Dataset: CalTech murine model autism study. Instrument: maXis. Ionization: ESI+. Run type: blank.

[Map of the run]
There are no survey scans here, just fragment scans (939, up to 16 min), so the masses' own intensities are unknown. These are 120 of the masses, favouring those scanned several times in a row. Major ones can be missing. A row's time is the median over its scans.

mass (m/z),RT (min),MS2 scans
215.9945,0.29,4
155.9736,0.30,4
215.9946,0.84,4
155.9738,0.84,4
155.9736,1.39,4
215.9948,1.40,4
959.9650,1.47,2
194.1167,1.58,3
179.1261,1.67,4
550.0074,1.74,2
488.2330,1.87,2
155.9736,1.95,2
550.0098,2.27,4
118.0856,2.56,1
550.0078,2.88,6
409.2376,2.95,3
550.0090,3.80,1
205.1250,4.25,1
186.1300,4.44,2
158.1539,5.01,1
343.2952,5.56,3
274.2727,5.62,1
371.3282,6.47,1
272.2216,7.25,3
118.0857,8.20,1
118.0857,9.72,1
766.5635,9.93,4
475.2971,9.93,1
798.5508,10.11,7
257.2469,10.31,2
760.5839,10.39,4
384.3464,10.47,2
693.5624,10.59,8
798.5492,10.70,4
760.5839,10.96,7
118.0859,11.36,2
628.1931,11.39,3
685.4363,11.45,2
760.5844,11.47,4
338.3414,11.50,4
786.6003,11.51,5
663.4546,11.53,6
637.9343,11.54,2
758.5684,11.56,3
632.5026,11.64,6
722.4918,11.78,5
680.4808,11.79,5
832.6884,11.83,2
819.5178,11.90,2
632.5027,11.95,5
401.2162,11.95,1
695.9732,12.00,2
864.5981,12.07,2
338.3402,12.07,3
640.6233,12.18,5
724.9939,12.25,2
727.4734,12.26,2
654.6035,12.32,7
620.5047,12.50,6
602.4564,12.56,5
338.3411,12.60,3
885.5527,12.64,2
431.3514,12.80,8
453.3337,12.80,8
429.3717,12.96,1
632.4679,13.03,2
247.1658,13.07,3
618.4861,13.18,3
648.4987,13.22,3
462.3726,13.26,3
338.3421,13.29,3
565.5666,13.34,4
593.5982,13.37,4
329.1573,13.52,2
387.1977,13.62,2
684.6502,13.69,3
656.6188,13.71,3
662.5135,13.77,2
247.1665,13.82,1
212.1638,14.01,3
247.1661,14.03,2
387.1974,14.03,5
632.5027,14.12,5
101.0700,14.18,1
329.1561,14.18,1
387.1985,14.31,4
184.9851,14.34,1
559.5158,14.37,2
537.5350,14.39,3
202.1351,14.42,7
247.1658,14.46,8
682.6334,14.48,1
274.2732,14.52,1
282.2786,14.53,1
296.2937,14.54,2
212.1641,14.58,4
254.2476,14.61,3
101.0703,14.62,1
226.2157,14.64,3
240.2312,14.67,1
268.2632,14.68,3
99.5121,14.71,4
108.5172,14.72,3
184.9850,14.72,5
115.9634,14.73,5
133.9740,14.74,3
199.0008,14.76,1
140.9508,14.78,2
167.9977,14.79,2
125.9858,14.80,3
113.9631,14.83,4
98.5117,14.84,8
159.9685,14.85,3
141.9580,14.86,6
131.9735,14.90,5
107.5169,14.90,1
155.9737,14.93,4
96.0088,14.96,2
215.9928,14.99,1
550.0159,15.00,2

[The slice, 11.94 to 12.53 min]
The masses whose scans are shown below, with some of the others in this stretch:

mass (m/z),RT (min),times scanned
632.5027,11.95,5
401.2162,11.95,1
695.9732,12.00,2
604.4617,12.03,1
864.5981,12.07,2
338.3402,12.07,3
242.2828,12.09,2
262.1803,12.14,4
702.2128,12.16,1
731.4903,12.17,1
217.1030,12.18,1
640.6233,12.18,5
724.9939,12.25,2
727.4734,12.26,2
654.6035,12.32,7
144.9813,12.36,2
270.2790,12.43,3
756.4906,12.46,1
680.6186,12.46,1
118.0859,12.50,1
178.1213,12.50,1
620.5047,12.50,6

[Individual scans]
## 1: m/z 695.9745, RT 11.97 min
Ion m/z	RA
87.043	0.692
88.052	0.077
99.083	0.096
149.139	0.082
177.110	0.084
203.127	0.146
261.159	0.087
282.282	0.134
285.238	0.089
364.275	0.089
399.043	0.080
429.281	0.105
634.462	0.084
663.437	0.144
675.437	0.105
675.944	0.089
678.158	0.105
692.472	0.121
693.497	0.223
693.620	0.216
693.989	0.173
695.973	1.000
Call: Formula: undetermined. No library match.

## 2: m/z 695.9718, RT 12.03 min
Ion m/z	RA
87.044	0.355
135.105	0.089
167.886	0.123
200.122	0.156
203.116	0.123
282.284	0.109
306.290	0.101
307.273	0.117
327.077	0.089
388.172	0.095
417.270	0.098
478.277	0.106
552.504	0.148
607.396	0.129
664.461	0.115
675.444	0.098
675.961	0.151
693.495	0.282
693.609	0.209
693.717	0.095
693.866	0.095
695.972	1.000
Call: Losses from the precursor: HF to 675.961. Formula: undetermined. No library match.

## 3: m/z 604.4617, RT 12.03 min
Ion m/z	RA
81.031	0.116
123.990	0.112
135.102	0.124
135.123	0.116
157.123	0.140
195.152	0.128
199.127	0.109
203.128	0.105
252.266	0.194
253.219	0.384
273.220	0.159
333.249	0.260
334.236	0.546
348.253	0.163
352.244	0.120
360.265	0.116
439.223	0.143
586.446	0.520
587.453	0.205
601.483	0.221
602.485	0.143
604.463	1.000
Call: Best ion formula, uncertain: C33H66NO6S+.

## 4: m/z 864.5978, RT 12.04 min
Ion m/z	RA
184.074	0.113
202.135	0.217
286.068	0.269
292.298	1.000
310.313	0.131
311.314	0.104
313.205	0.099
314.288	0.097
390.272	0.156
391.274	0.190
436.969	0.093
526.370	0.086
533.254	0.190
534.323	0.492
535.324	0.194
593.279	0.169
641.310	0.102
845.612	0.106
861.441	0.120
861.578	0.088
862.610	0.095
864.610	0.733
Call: Best ion formula, uncertain: C45H87NO12P+. (p = 0.54).
Assigned peaks:
  184.074 C5H15NO4P+
  286.068 C8H17NO8P+
  292.298 C20H38N+

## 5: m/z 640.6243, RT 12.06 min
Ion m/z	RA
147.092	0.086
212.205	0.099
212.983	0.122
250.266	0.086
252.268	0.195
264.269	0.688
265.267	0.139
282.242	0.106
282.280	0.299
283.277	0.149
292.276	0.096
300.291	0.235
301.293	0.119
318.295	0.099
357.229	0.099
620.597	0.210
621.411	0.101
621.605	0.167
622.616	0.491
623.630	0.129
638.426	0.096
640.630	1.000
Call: Losses from the precursor: H2O to 622.616. Formula candidates: C40H82NO4+ 0.91. Top candidate: [M+H]+ of C40H81NO4. Assuming C40H82NO4+: assigned product ions: 622.616 C40H80NO3+, 300.291 C18H38NO2+, 282.280 C18H36NO+, 282.242 C17H32NO2+, 264.269 C18H34N+, 252.268 C17H34N+. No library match.

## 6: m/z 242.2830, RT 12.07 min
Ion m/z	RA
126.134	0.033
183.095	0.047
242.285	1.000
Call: Best ion formula, uncertain: C16H36N+. A better scan would help confirm this.

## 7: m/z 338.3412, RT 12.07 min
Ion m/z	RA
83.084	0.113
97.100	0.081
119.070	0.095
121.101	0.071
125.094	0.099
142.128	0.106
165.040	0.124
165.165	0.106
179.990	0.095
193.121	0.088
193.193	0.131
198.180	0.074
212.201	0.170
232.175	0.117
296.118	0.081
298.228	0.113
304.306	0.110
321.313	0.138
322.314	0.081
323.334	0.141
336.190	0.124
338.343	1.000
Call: Ion C22H44NO+, likely [M+H]+ of C22H43NO; structure open.

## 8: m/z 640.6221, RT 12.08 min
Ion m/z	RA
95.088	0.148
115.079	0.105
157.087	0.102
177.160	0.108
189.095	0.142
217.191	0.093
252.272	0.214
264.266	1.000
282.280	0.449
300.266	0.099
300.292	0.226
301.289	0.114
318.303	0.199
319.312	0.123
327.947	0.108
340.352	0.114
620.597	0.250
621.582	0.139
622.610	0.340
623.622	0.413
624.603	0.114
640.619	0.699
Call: A weak lead: Cer 40:0;O3, C40H81NO4, [M+H]+. (p = 0.57).
Assigned peaks:
  264.266 C18H34N+
  282.280 C18H36NO+
  300.266 C21H34N+
  301.289 C22H37+
  622.610 C40H80NO3+ (loss of H2O)
  640.619 C40H82NO4+ precursor

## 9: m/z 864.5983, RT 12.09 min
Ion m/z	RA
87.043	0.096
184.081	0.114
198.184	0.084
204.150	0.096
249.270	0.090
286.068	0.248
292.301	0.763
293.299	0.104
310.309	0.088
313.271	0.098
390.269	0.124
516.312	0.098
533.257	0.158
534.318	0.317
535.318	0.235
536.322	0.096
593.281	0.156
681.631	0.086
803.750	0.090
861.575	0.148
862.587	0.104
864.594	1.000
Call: Formula: undetermined. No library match.

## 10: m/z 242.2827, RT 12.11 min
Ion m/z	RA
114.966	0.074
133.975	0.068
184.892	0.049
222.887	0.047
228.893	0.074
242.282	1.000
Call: Best ion formula, uncertain: C16H36N+. A better scan would help confirm this.

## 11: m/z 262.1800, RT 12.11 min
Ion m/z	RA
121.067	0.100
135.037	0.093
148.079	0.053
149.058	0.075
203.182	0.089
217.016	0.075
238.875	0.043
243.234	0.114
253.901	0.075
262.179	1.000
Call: Best ion formula, uncertain: C16H24NO2+. A better scan would help confirm this.

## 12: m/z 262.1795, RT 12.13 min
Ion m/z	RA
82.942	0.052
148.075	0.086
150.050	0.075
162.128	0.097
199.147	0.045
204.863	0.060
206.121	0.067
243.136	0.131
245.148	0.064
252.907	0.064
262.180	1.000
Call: Best ion formula, uncertain: C16H24NO2+.

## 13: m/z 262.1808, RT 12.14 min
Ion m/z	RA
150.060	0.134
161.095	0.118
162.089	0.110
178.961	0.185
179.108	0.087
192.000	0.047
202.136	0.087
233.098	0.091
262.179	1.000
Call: The ion is C16H24NO2+. A better scan would help confirm this.

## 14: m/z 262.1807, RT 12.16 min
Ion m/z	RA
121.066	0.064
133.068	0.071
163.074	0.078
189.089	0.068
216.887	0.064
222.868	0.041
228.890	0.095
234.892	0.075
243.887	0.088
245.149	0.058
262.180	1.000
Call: Best ion formula, uncertain: C16H24NO2+.

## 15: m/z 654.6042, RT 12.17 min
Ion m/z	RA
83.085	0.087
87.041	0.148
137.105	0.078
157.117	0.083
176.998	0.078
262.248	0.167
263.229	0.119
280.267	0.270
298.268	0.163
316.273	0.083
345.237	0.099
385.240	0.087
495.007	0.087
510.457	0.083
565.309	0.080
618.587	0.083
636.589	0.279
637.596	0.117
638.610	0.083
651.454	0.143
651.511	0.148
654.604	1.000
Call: Best ion formula, uncertain: C40H80NO5+.

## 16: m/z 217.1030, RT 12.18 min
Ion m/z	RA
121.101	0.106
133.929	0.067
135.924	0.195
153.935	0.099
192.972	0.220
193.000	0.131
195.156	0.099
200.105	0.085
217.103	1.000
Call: Likely inorganic or metal-containing ion. A better scan would help confirm this. (p = 0.74)

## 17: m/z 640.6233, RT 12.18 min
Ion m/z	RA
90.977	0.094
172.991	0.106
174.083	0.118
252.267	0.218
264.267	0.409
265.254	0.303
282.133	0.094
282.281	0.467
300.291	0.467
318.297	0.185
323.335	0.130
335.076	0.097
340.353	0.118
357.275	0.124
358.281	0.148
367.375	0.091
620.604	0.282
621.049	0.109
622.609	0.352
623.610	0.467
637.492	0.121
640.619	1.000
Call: The ion is C40H82NO4+.

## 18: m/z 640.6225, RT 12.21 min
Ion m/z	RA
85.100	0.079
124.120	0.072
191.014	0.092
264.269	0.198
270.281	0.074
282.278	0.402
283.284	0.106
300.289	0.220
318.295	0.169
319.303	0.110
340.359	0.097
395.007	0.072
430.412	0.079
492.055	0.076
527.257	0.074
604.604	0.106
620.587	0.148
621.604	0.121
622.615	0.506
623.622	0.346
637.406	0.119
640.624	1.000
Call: A weak lead: Cer 40:0;O3, C40H81NO4, [M+H]+. (p = 0.57).
Assigned peaks:
  85.100 C6H13+
  264.269 C18H34N+
  282.278 C18H36NO+
  300.289 C18H38NO2+
  340.359 C22H46NO+
  604.604 C40H78NO2+ (loss of 2 H2O)
  622.615 C40H80NO3+ (loss of H2O)
  640.624 C40H82NO4+ precursor

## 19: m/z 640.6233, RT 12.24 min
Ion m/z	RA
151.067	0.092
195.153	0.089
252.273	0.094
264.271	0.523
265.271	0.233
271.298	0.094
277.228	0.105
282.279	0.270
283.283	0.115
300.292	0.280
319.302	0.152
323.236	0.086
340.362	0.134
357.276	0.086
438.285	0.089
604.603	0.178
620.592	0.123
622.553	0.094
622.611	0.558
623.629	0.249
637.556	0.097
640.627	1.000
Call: A weak lead: Cer 40:0;O3, C40H81NO4, [M+H]+.

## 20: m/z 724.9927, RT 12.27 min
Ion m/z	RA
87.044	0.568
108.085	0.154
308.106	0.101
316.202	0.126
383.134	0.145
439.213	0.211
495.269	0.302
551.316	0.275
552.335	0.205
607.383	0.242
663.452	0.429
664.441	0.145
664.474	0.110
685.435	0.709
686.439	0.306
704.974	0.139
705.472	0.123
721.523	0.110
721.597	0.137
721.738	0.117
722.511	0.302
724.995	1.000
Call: Formula: undetermined. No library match.

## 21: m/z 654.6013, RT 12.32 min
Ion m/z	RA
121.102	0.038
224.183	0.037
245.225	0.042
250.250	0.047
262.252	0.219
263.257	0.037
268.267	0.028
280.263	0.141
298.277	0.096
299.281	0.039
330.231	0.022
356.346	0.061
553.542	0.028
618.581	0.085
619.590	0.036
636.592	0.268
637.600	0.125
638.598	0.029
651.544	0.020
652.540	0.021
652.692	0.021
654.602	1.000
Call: Likely the lipid Cer 40:1;O4 (C40H79NO5, [M+H]+). (p = 0.75).
Assigned peaks:
  121.102 C9H13+
  245.225 C18H29+
  250.250 C17H32N+
  262.252 C18H32N+
  280.263 C18H34NO+
  618.581 C40H76NO3+ (loss of 2 H2O)
  636.592 C40H78NO4+ (loss of H2O)
  654.602 C40H80NO5+ precursor

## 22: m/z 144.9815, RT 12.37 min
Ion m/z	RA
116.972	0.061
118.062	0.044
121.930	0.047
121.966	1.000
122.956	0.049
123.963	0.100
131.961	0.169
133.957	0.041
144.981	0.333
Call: Likely inorganic or metal-containing ion. (p = 0.80)

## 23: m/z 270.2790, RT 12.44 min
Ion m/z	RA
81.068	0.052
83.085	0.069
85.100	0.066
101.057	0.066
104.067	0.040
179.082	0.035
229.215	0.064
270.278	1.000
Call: Best ion formula, uncertain: C17H36NO+.

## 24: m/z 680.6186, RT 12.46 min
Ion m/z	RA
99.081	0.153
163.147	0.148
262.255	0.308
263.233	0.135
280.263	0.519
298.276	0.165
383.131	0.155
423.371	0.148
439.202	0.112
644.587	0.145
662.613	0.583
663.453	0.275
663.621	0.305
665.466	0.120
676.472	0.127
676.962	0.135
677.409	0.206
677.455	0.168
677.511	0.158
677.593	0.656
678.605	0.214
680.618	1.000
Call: Best ion formula, uncertain: C42H82NO5+.

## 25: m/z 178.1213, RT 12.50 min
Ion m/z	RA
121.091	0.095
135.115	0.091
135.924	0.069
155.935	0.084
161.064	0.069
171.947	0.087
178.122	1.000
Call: Best ion formula, uncertain: C11H16NO+. A better scan would help confirm this.

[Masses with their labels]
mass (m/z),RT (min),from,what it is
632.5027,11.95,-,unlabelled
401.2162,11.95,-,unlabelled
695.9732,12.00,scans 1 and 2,unlabelled
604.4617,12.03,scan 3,tentatively C33H66NO6S+
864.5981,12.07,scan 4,tentatively C45H87NO12P+
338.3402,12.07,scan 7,probably C22H43NO [M+H]+
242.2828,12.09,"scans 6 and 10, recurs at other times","tentatively C16H36N+ (perhaps background, or a peak's tail)"
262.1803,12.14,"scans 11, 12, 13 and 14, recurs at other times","tentatively C16H24NO2+ (perhaps background, or a peak's tail)"
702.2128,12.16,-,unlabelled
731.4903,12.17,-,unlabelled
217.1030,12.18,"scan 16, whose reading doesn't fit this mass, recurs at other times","unlabelled (perhaps background, or a peak's tail)"
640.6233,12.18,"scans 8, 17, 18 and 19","tentatively Cer 40:0;O3, C40H81NO4 [M+H]+"
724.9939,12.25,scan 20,unlabelled
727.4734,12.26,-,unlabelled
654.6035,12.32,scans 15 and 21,"likely Cer 40:1;O4, C40H79NO5 [M+H]+"
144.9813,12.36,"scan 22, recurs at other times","probably an inorganic or metal-containing ion (perhaps background, or a peak's tail)"
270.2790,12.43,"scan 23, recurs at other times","tentatively C17H36NO+ (perhaps background, or a peak's tail)"
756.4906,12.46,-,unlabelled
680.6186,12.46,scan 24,tentatively C42H82NO5+
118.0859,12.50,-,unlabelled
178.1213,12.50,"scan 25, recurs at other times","tentatively C11H16NO+ (perhaps background, or a peak's tail)"
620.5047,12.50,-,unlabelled